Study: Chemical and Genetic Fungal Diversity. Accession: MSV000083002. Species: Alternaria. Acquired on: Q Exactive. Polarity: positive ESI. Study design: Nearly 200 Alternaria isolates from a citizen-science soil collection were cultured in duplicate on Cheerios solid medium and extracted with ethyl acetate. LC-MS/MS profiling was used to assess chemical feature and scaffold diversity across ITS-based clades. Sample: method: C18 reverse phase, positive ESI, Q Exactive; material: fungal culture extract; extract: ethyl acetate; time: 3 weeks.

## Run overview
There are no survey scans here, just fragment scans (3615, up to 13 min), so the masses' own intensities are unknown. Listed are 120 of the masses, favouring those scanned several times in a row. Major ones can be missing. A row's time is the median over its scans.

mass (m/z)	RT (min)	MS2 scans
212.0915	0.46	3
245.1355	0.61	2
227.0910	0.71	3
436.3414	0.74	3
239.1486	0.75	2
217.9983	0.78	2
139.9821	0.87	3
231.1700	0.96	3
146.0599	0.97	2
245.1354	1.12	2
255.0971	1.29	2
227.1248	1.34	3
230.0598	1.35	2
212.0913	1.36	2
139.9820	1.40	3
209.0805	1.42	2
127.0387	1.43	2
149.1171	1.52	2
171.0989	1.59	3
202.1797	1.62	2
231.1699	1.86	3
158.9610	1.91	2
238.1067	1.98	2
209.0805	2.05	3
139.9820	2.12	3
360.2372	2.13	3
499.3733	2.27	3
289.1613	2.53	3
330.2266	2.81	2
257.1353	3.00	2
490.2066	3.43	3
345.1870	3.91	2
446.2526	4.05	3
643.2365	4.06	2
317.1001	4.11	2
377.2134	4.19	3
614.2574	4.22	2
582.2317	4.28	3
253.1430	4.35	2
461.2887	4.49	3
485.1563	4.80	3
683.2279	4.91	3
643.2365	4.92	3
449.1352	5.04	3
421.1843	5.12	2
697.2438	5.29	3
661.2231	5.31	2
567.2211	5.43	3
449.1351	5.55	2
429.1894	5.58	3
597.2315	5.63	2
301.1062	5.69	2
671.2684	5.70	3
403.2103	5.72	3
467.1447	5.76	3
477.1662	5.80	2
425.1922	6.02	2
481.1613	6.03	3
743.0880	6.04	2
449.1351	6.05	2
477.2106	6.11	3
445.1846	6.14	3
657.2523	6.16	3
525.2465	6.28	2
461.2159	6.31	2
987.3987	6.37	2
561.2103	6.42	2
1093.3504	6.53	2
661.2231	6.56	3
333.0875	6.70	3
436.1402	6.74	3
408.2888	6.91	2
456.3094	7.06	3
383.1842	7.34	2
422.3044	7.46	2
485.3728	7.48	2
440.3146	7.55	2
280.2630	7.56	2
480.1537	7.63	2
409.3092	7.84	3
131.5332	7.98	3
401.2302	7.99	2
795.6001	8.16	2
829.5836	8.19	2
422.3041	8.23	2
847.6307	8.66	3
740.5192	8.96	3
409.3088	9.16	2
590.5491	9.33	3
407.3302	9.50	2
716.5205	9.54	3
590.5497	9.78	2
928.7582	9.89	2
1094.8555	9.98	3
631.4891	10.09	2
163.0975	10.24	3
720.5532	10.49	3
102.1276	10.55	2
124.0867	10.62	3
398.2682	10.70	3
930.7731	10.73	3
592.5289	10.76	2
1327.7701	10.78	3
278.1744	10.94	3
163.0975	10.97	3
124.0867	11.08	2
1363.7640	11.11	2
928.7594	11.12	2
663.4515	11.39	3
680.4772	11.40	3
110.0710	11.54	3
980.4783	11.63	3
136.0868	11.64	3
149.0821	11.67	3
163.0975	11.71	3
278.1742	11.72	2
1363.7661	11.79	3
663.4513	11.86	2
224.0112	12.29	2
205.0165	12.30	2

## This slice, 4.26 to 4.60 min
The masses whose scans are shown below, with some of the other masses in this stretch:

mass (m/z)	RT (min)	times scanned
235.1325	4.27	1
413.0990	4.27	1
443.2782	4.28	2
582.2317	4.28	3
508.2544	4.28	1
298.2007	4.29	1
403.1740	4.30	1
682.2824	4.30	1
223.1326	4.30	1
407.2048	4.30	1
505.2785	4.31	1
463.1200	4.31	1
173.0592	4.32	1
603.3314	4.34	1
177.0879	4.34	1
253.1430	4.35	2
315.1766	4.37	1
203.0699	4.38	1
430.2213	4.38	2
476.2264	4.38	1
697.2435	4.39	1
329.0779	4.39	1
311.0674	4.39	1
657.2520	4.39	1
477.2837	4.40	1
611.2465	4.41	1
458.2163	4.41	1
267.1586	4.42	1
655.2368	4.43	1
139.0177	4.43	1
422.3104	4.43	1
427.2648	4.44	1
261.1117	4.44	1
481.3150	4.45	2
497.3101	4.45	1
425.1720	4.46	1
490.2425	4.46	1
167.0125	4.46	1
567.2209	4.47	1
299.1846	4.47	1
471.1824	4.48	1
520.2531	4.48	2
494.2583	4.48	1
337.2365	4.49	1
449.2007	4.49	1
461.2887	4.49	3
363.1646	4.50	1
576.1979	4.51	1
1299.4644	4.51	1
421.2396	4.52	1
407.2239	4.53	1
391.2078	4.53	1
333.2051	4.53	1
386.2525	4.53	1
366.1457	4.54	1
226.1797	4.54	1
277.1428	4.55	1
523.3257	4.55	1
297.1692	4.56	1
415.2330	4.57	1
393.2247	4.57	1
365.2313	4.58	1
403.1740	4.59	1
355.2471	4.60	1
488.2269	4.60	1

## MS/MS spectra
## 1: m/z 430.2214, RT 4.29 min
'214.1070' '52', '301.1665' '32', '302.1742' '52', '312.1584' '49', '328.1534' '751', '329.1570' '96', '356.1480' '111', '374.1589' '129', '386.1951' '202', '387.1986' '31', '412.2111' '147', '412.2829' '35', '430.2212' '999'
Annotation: Tentative composition C24H32NO6+. Estimated probability 0.81.
Fragment ions:
430.2212 C24H32NO6+ (precursor)
412.2111 C24H30NO5+ loss of H2O
386.1951 C22H28NO5+ loss of C2H4O
374.1589 C20H24NO6+ loss of C4H8
356.1480 C20H22NO5+ loss of C4H10O
328.1534 C19H22NO4+
312.1584 C19H22NO3+
302.1742 C18H24NO3+
214.1070 C10H16NO4+

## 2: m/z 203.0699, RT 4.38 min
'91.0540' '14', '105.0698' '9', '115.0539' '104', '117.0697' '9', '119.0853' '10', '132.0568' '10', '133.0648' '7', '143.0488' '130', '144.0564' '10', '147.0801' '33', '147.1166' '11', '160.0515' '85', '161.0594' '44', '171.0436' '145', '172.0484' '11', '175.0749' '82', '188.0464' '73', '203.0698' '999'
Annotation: Composition C12H11O3+; not identified further. Estimated probability 1.00.
Fragment ions:
203.0698 C12H11O3+ (precursor)
188.0464 C11H8O3+•
175.0749 C11H11O2+ loss of CO
171.0436 C11H7O2+ loss of CH4O
161.0594 C10H9O2+ loss of C2H2O
160.0515 C10H8O2+•
147.0801 C10H11O+ loss of C2O2
143.0488 C10H7O+ loss of C2H4O2
133.0648 C9H9O+ loss of C3H2O2
119.0853 C9H11+ loss of C3O3
117.0697 C9H9+ loss of C3H2O3
115.0539 C9H7+ loss of C3H4O3
105.0698 C8H9+ loss of C4H2O3
91.0540 C7H7+

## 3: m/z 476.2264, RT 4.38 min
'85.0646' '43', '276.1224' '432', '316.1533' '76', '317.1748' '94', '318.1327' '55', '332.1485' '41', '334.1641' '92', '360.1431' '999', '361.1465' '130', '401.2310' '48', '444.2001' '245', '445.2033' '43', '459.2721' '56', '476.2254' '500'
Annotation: Candidate ion formulas, none certain: C25H34NO8+ 0.64. Assuming C25H34NO8+: assigned ions: 444.2001 C24H30NO7+, 401.2310 C24H33O5+, 360.1431 C19H22NO6+, 334.1641 C18H24NO5+, 332.1485 C18H22NO5+, 318.1327 C17H20NO5+, 317.1748 C19H25O4+, 316.1533 C18H22NO4+, 276.1224 C15H18NO4+, 85.0646 C5H9O+. Losses from the precursor: CH4O to 444.2001.

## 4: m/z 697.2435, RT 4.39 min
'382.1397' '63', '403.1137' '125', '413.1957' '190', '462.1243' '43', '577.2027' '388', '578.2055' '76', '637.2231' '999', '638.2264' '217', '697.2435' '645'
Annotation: C34H42NaO14+; most likely C34H42O14 as [M+Na]+. No structure assigned. Estimated probability 0.94.
Fragment ions:
697.2435 C34H42NaO14+ (precursor)
637.2231 C32H38NaO12+ loss of C2H4O2
577.2027 C30H34NaO10+
413.1957 C24H29O6+
403.1137 C22H20NaO6+

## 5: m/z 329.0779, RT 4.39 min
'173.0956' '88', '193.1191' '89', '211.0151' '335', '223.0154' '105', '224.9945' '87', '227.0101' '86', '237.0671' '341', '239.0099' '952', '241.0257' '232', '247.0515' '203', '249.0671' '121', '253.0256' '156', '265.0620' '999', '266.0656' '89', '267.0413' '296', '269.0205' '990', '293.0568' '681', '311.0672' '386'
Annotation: C15H18ClO6+; most likely C15H17ClO6 as [M+H]+. No structure assigned. Estimated probability 0.99.
Fragment ions:
311.0672 C15H16ClO5+ loss of H2O
293.0568 C15H14ClO4+ loss of 2 H2O
269.0205 C12H10ClO5+ loss of C3H8O
267.0413 C13H12ClO4+ loss of C2H6O2
265.0620 C14H14ClO3+ loss of CH2O2 + H2O
253.0256 C12H10ClO4+ loss of C3H8O2
249.0671 C14H14ClO2+ loss of CH4O4
247.0515 C14H12ClO2+
241.0257 C11H10ClO4+ loss of C4H8O2
239.0099 C11H8ClO4+ loss of C4H10O2
237.0671 C13H14ClO2+ loss of C2H4O4
227.0101 C10H8ClO4+
224.9945 C10H6ClO4+
223.0154 C11H8ClO3+
211.0151 C10H8ClO3+
173.0956 C12H13O+

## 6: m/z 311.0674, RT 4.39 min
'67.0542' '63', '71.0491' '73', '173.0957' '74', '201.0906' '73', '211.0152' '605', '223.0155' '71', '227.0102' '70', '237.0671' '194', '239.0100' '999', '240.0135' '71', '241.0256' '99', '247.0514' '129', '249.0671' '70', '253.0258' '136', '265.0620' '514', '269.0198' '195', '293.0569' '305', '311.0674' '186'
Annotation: Comes out with scan 5, and the two masses fit one molecule, C15H17ClO6, as [M+H]+ there and [M+H-H2O]+ here. That would make the ion C15H16ClO5+.
Fragment ions:
311.0674 C15H16ClO5+ (precursor)
293.0569 C15H14ClO4+ loss of H2O
269.0198 C12H10ClO5+ loss of C3H6
265.0620 C14H14ClO3+ loss of CH2O2
253.0258 C12H10ClO4+ loss of C3H6O
249.0671 C14H14ClO2+ loss of CH2O3
247.0514 C14H12ClO2+ loss of CH2O2 + H2O
241.0256 C11H10ClO4+ loss of C4H6O
239.0100 C11H8ClO4+ loss of C4H8O
237.0671 C13H14ClO2+ loss of C2H2O3
227.0102 C10H8ClO4+ loss of C5H8O
223.0155 C11H8ClO3+ loss of C4H8O2
211.0152 C10H8ClO3+
71.0491 C4H7O+
67.0542 C5H7+

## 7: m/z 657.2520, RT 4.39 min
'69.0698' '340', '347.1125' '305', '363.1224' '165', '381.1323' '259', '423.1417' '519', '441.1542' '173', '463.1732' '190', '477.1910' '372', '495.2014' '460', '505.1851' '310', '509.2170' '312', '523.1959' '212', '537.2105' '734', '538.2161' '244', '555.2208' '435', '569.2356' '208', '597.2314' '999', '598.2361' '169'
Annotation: C34H41O13+; most likely C34H40O13 as [M+H]+. No structure assigned. Estimated probability 0.95.
Fragment ions:
597.2314 C32H37O11+ loss of C2H4O2
569.2356 C31H37O10+ loss of C3H4O3
555.2208 C30H35O10+
537.2105 C30H33O9+
523.1959 C29H31O9+
509.2170 C29H33O8+
505.1851 C29H29O8+
495.2014 C28H31O8+
477.1910 C28H29O7+
463.1732 C27H27O7+
441.1542 C24H25O8+
423.1417 C24H23O7+
381.1323 C22H21O6+
363.1224 C22H19O5+
347.1125 C18H19O7+
69.0698 C5H9+

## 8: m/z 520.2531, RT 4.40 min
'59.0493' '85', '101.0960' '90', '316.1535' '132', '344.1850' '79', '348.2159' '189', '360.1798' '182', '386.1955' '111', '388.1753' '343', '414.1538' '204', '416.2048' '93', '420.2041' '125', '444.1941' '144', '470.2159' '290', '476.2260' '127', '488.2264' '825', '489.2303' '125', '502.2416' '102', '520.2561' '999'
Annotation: Tentative composition C27H38NO9+. Estimated probability 0.60.
Fragment ions:
520.2561 C27H38NO9+ (precursor)
502.2416 C27H36NO8+ loss of H2O
488.2264 C26H34NO8+ loss of CH4O
476.2260 C25H34NO8+ loss of C2H4O
470.2159 C26H32NO7+
416.2048 C23H30NO6+
388.1753 C21H26NO6+
386.1955 C22H28NO5+
360.1798 C20H26NO5+
348.2159 C20H30NO4+
344.1850 C20H26NO4+
316.1535 C18H22NO4+
101.0960 C6H13O+
59.0493 C3H7O+

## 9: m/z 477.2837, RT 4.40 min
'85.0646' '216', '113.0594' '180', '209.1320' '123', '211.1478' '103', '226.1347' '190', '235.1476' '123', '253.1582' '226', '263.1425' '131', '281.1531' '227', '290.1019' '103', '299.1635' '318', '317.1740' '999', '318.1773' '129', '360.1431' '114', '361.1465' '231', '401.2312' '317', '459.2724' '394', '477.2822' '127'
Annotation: C27H41O7+; most likely C27H40O7 as [M+H]+. No structure assigned. Estimated probability 0.87.
Fragment ions:
477.2822 C27H41O7+ (precursor)
459.2724 C27H39O6+ loss of H2O
401.2312 C24H33O5+ loss of C3H8O2
317.1740 C19H25O4+
299.1635 C19H23O3+
253.1582 C18H21O+
235.1476 C18H19+
226.1347 C16H18O+•
211.1478 C16H19+
209.1320 C16H17+
113.0594 C6H9O2+
85.0646 C5H9O+

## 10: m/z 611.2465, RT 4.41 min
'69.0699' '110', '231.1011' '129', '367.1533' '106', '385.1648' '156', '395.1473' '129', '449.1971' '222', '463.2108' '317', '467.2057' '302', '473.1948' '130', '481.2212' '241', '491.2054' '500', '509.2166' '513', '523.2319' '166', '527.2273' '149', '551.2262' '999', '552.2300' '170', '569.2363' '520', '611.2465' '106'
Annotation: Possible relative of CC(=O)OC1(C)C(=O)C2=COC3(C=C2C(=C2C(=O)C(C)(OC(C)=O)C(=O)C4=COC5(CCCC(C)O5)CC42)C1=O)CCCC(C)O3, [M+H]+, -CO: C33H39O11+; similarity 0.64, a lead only. Candidate ion formulas, none certain: C33H39O11+ 0.75. Top candidate: [M+H]+ of C33H38O11. Assuming C33H39O11+: fragments: 569.2363 C31H37O10+, 551.2262 C31H35O9+, 527.2273 C29H35O9+, 523.2319 C30H35O8+, 509.2166 C29H33O8+, 491.2054 C29H31O7+, 481.2212 C28H33O7+, 473.1948 C29H29O6+, 467.2057 C27H31O7+, 463.2108 C28H31O6+, 449.1971 C27H29O6+, 395.1473 C23H23O6+, 385.1648 C22H25O6+, 367.1533 C22H23O5+, 231.1011 C14H15O3+, 69.0699 C5H9+. Losses from the precursor: C2H2O to 569.2363, C2H4O2 to 551.2262.

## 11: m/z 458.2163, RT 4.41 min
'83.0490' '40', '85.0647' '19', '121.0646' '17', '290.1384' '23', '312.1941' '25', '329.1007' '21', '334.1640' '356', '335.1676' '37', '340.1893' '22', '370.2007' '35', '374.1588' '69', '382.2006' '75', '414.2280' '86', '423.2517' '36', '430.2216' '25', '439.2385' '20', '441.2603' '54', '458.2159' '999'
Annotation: Composition C25H32NO7+; not identified further. This ion alone may not settle the call. Estimated probability 0.95.
Fragment ions:
458.2159 C25H32NO7+ (precursor)
430.2216 C24H32NO6+ loss of CO
414.2280 C24H32NO5+ loss of CO2
382.2006 C23H28NO4+ loss of C2H4O3
374.1588 C20H24NO6+ loss of C5H8O
370.2007 C22H28NO4+ loss of C3H4O3
340.1893 C21H26NO3+
334.1640 C18H24NO5+
329.1007 C18H17O6+
312.1941 C20H26NO2+
290.1384 C16H20NO4+
121.0646 C8H9O+
85.0647 C5H9O+
83.0490 C5H7O+

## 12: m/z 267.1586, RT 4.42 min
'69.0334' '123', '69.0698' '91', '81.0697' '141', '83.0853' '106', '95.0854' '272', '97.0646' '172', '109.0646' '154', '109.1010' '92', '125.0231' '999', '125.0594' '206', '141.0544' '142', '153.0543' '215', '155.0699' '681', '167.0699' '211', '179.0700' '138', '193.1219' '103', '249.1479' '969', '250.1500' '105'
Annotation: Composition C15H23O4+; not identified further. Estimated probability 0.99.
Fragment ions:
249.1479 C15H21O3+ loss of H2O
193.1219 C12H17O2+ loss of C3H6O2
179.0700 C10H11O3+ loss of C5H12O
167.0699 C9H11O3+
155.0699 C8H11O3+
153.0543 C8H9O3+
141.0544 C7H9O3+
125.0594 C7H9O2+
125.0231 C6H5O3+
109.1010 C8H13+
109.0646 C7H9O+
97.0646 C6H9O+
95.0854 C7H11+
83.0853 C6H11+
81.0697 C6H9+
69.0698 C5H9+
69.0334 C4H5O+

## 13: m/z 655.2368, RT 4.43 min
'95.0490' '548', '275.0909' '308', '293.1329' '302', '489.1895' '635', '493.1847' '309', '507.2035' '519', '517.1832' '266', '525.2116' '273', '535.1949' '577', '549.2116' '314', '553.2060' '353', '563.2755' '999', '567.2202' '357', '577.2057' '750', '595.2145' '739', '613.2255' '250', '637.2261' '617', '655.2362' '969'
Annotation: C34H39O13+; most likely C34H38O13 as [M+H]+. No structure assigned. Estimated probability 0.80.
Fragment ions:
655.2362 C34H39O13+ (precursor)
637.2261 C34H37O12+ loss of H2O
613.2255 C32H37O12+ loss of C2H2O
595.2145 C32H35O11+ loss of C2H4O2
577.2057 C32H33O10+ loss of C2H6O3
567.2202 C31H35O10+ loss of C3H4O3
553.2060 C30H33O10+
549.2116 C31H33O9+
535.1949 C30H31O9+
525.2116 C29H33O9+
517.1832 C30H29O8+
493.1847 C28H29O8+
489.1895 C29H29O7+
293.1329 C23H17+
275.0909 C15H15O5+
95.0490 C6H7O+

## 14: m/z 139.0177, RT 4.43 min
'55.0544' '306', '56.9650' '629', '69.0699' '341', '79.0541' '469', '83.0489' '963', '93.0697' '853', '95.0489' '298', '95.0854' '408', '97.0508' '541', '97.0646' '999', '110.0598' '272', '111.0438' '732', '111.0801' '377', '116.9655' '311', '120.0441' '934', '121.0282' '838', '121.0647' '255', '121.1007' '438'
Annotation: Likely calcium adduct ion: CaC4H7N2O+. A better scan would help confirm this. Estimated probability 0.77.

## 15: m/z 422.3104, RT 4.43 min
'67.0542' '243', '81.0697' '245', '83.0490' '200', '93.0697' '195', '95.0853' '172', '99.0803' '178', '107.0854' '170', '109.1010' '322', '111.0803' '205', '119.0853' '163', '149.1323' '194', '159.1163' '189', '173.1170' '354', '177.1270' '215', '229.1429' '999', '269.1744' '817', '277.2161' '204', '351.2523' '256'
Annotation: Likely the lipid MG 18:1;O3 (C21H40O7, [M+NH4]+). Estimated probability 0.72.
Fragment ions:
351.2523 C21H35O4+
277.2161 C18H29O2+
229.1429 C12H21O4+
177.1270 C12H17O+
173.1170 C9H17O3+
159.1163 C12H15+
149.1323 C11H17+
119.0853 C9H11+
111.0803 C7H11O+
109.1010 C8H13+
107.0854 C8H11+
99.0803 C6H11O+
95.0853 C7H11+
93.0697 C7H9+
83.0490 C5H7O+
81.0697 C6H9+
67.0542 C5H7+

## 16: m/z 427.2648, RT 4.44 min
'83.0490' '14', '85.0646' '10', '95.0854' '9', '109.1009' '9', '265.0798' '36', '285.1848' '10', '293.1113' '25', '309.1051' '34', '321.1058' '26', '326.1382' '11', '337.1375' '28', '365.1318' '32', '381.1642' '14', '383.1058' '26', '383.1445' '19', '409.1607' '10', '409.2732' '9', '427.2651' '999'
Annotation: Comes out with scan 15, and together they fit one molecule, C21H40O7, as [M+NH4]+ there and [M+Na]+ here. From this scan alone: By mass alone: 109.1009 C8H13+, 95.0854 C7H11+, 85.0646 C5H9O+, 83.0490 C5H7O+.

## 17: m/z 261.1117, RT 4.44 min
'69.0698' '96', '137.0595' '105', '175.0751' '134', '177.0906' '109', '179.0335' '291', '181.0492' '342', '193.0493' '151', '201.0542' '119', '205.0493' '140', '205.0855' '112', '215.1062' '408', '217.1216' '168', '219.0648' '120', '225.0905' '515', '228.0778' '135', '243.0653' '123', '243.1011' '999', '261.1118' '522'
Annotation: Composition C15H17O4+; not identified further. Estimated probability 1.00.
Fragment ions:
261.1118 C15H17O4+ (precursor)
243.1011 C15H15O3+ loss of H2O
228.0778 C14H12O3+•
225.0905 C15H13O2+ loss of 2 H2O
219.0648 C12H11O4+ loss of C3H6
217.1216 C14H17O2+ loss of CO2
215.1062 C14H15O2+ loss of CH2O2
205.0855 C12H13O3+ loss of C3H4O
205.0493 C11H9O4+ loss of C4H8
201.0542 C12H9O3+ loss of C3H8O
193.0493 C10H9O4+ loss of C5H8
181.0492 C9H9O4+ loss of C6H8
179.0335 C9H7O4+ loss of C6H10
177.0906 C11H13O2+ loss of C4H4O2
175.0751 C11H11O2+ loss of C4H6O2
137.0595 C8H9O2+
69.0698 C5H9+

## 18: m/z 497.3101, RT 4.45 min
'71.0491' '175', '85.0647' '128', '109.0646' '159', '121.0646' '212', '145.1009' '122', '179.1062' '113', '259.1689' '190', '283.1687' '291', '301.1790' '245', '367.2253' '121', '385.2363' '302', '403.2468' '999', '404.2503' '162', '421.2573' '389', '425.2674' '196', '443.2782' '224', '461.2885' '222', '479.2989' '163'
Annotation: Composition C27H45O8+; not identified further. Estimated probability 0.99.
Fragment ions:
479.2989 C27H43O7+ loss of H2O
461.2885 C27H41O6+ loss of 2 H2O
443.2782 C27H39O5+ loss of 3 H2O
425.2674 C27H37O4+
421.2573 C24H37O6+ loss of C3H8O2
403.2468 C24H35O5+
385.2363 C24H33O4+
367.2253 C24H31O3+
259.1689 C17H23O2+
179.1062 C11H15O2+
145.1009 C11H13+
121.0646 C8H9O+
109.0646 C7H9O+
85.0647 C5H9O+
71.0491 C4H7O+

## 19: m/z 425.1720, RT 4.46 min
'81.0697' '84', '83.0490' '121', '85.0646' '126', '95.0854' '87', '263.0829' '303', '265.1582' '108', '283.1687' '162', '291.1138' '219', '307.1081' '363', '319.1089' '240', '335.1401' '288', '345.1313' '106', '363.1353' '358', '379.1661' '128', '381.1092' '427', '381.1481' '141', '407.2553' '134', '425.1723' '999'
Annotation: C22H30ClO6+; most likely C22H29ClO6 as [M+H]+. No structure assigned. Estimated probability 0.89.
Fragment ions:
425.1723 C22H30ClO6+ (precursor)
381.1092 C19H22ClO6+ loss of C3H8
379.1661 C21H28ClO4+ loss of CH2O2
363.1353 C20H24ClO4+ loss of C2H6O2
335.1401 C19H24ClO3+ loss of C3H6O3
319.1089 C18H20ClO3+
307.1081 C17H20ClO3+
291.1138 C17H20ClO2+
283.1687 C19H23O2+
265.1582 C19H21O+
263.0829 C15H16ClO2+
95.0854 C7H11+
85.0646 C5H9O+
83.0490 C5H7O+
81.0697 C6H9+

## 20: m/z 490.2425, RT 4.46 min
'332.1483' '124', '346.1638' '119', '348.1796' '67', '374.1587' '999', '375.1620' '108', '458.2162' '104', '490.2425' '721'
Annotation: Tentative composition C26H36NO8+. A better scan would help confirm this. Estimated probability 0.74.
Fragment ions:
490.2425 C26H36NO8+ (precursor)
458.2162 C25H32NO7+ loss of CH4O
374.1587 C20H24NO6+
348.1796 C19H26NO5+
346.1638 C19H24NO5+
332.1483 C18H22NO5+

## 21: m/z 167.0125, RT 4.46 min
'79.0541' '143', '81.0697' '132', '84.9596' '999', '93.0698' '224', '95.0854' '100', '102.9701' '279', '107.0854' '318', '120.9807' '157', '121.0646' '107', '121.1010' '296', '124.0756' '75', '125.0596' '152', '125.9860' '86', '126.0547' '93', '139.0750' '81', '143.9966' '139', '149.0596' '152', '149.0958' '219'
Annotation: Reads as inorganic or metal-containing ion. A better scan would help confirm this. Estimated probability 0.78.

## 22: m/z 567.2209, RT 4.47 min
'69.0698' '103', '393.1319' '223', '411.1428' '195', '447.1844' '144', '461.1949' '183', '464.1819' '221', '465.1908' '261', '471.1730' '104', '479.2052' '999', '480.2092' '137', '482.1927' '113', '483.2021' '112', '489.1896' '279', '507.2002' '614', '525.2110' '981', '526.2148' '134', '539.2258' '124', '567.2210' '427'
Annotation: C31H35O10+; most likely C31H34O10 as [M+H]+. No structure assigned. Estimated probability 0.80.
Fragment ions:
567.2210 C31H35O10+ (precursor)
539.2258 C30H35O9+ loss of CO
525.2110 C29H33O9+ loss of C2H2O
507.2002 C29H31O8+ loss of C2H4O2
489.1896 C29H29O7+ loss of C2H6O3
483.2021 C27H31O8+ loss of C4H4O2
482.1927 C27H30O8+•
479.2052 C28H31O7+ loss of C3H4O3
465.1908 C27H29O7+
464.1819 C27H28O7+•
461.1949 C28H29O6+
411.1428 C23H23O7+
393.1319 C23H21O6+
69.0698 C5H9+

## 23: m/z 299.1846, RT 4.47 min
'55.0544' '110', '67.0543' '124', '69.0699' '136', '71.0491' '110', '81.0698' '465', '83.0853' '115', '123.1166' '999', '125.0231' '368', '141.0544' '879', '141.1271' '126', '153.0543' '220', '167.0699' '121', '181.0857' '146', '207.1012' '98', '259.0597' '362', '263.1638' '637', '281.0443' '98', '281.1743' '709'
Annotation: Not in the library, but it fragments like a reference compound (Cc1c(O)cc(CC(O)C(C)C(O)C(C)C)oc1=O) offset by +28.0313 = +C2H4. Formula C16H26O5, [M+H]+. The scaffold is a hypothesis.
Fragment ions:
281.1743 C16H25O4+ loss of H2O
263.1638 C16H23O3+ loss of 2 H2O
181.0857 C10H13O3+
167.0699 C9H11O3+
153.0543 C8H9O3+
141.1271 C9H17O+
141.0544 C7H9O3+
125.0231 C6H5O3+
123.1166 C9H15+
83.0853 C6H11+
81.0698 C6H9+
71.0491 C4H7O+
69.0699 C5H9+
67.0543 C5H7+
55.0544 C4H7+

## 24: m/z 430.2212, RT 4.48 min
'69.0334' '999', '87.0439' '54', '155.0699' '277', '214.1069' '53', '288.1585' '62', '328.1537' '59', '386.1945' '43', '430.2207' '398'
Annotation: Composition C24H32NO6+; not identified further. Estimated probability 0.99.
Fragment ions:
430.2207 C24H32NO6+ (precursor)
386.1945 C22H28NO5+ loss of C2H4O
328.1537 C19H22NO4+
288.1585 C17H22NO3+
214.1069 C10H16NO4+
155.0699 C8H11O3+
87.0439 C4H7O2+
69.0334 C4H5O+

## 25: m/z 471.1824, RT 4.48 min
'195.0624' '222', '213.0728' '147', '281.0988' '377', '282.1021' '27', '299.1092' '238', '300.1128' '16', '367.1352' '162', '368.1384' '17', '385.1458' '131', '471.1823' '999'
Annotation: Likely CC(O)CC(=O)OC(C)CC(=O)OC(C)CC(=O)OC(C)CC(=O)OC(C)CC(=O)O (C20H32O11, [M+Na]+). Estimated probability 0.78.
Fragment ions:
471.1823 C20H32NaO11+ (precursor)
385.1458 C16H26NaO9+ loss of C4H6O2
367.1352 C16H24NaO8+
299.1092 C12H20NaO7+
281.0988 C12H18NaO6+
213.0728 C8H14NaO5+
195.0624 C8H12NaO4+
Chance of each structure for C20H32O11 [M+Na]+:
CC(O)CC(=O)OC(C)CC(=O)OC(C)CC(=O)OC(C)CC(=O)OC(C)CC(=O)O 0.78
other 0.22

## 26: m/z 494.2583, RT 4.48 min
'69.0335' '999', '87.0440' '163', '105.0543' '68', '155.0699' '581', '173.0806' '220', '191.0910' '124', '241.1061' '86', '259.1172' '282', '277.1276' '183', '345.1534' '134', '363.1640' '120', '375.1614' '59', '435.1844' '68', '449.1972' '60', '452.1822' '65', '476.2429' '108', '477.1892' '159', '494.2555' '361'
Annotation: C22H40NO11+; most likely C22H36O11 as [M+NH4]+. No structure assigned. Estimated probability 0.89.
Fragment ions:
494.2555 C22H40NO11+ (precursor)
435.1844 C19H31O11+ loss of C3H9N
363.1640 C16H27O9+
345.1534 C16H25O8+
277.1276 C12H21O7+
259.1172 C12H19O6+
241.1061 C12H17O5+
191.0910 C8H15O5+
173.0806 C8H13O4+
155.0699 C8H11O3+
105.0543 C4H9O3+
87.0440 C4H7O2+
69.0335 C4H5O+
Chance of each structure for C22H36O11 [M+NH4]+:
CCOC(=O)CC(C)OC(=O)CC(C)OC(=O)CC(C)OC(=O)CC(C)OC(=O)CC(C)O (in silico) 0.22
other 0.78

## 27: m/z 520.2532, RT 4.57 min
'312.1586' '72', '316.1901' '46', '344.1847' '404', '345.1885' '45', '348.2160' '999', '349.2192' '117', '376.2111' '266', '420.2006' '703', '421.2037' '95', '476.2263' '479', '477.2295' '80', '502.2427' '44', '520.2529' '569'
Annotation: Tentative composition C27H38NO9+. This ion alone may not settle the call. Estimated probability 0.86.
Fragment ions:
520.2529 C27H38NO9+ (precursor)
502.2427 C27H36NO8+ loss of H2O
476.2263 C25H34NO8+ loss of C2H4O
420.2006 C22H30NO7+
376.2111 C21H30NO5+
348.2160 C20H30NO4+
344.1847 C20H26NO4+
316.1901 C19H26NO3+
312.1586 C19H22NO3+

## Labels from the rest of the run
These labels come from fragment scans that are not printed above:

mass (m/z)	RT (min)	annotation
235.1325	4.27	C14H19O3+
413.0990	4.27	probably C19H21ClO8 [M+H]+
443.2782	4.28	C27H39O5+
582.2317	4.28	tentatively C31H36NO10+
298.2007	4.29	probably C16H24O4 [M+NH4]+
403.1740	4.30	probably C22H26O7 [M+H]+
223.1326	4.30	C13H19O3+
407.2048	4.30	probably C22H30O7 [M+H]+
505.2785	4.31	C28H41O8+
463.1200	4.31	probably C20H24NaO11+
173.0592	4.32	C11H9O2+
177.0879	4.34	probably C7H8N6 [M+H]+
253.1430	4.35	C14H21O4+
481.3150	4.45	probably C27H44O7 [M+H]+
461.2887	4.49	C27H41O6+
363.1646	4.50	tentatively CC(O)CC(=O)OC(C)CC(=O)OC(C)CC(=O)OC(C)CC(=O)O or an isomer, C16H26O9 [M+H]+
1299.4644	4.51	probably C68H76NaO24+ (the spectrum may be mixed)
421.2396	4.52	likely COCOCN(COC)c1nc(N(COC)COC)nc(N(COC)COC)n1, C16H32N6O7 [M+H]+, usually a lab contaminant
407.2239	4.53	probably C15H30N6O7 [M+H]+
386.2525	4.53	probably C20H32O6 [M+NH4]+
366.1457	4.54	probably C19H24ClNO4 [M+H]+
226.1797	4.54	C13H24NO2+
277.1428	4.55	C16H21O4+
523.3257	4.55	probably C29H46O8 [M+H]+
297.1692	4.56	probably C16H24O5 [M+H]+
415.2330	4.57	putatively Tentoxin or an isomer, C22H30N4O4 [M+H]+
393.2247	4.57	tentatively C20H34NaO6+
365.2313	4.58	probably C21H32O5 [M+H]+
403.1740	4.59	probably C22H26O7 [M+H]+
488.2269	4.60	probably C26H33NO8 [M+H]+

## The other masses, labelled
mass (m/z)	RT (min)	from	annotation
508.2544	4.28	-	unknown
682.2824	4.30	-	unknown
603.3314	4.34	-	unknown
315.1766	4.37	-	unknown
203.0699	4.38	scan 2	C12H11O3+
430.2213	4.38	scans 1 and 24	tentatively C24H32NO6+
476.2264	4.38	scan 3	unknown
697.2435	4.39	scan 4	probably C34H42O14 [M+Na]+
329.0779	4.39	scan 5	probably C15H17ClO6 [M+H]+
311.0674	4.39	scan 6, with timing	probably [M+H-H2O]+ of the molecule that gives 329.0779 (C15H17ClO6)
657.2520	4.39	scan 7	probably C34H40O13 [M+H]+
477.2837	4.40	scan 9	probably C27H40O7 [M+H]+
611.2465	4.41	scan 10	unknown
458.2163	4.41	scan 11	probably C25H32NO7+
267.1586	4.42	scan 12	C15H23O4+
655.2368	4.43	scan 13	probably C34H38O13 [M+H]+
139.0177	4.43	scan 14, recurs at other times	probably a calcium adduct ion (perhaps background, or a peak's tail)
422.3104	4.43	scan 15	likely MG 18:1;O3, C21H40O7 [M+NH4]+
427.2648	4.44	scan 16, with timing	probably [M+Na]+ of the molecule that gives 422.3104 (likely MG 18:1;O3)
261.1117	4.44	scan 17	C15H17O4+
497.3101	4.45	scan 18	C27H45O8+
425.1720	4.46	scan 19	probably C22H29ClO6 [M+H]+
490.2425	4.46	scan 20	tentatively C26H36NO8+
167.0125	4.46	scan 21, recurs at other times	probably an inorganic or metal-containing ion (perhaps background, or a peak's tail)
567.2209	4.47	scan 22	probably C31H34O10 [M+H]+
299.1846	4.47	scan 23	probably C16H26O5 [M+H]+
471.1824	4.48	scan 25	likely CC(O)CC(=O)OC(C)CC(=O)OC(C)CC(=O)OC(C)CC(=O)OC(C)CC(=O)O, C20H32O11 [M+Na]+
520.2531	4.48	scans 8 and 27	tentatively C27H38NO9+
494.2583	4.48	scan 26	probably C22H36O11 [M+NH4]+
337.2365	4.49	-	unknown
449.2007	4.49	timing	probably [M+H]+ of the molecule that gives 471.1824 (C20H32O11)
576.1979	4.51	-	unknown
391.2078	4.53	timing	probably [M+Na]+ of the molecule that gives 386.2525 (C20H32O6)
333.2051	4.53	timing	probably [M+H-2H2O]+ of the molecule that gives 386.2525 (C20H32O6)
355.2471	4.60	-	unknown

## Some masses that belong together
- At 4.39 min, 2 masses probably come from one molecule, C15H17ClO6: 329.0779 [M+H]+ and 311.0674 [M+H-H2O]+.
- At 4.43 min, 2 masses probably come from one molecule, likely MG 18:1;O3 (C21H40O7): 422.3104 [M+NH4]+ and 427.2648 [M+Na]+.
- At 4.48 min, 2 masses probably come from one molecule, likely CC(O)CC(=O)OC(C)CC(=O)OC(C)CC(=O)OC(C)CC(=O)OC(C)CC(=O)O (C20H32O11): 471.1824 [M+Na]+ and 449.2007 [M+H]+.
- At 4.53 min, 3 masses probably come from one molecule, C20H32O6: 386.2525 [M+NH4]+, 391.2078 [M+Na]+ and 333.2051 [M+H-2H2O]+.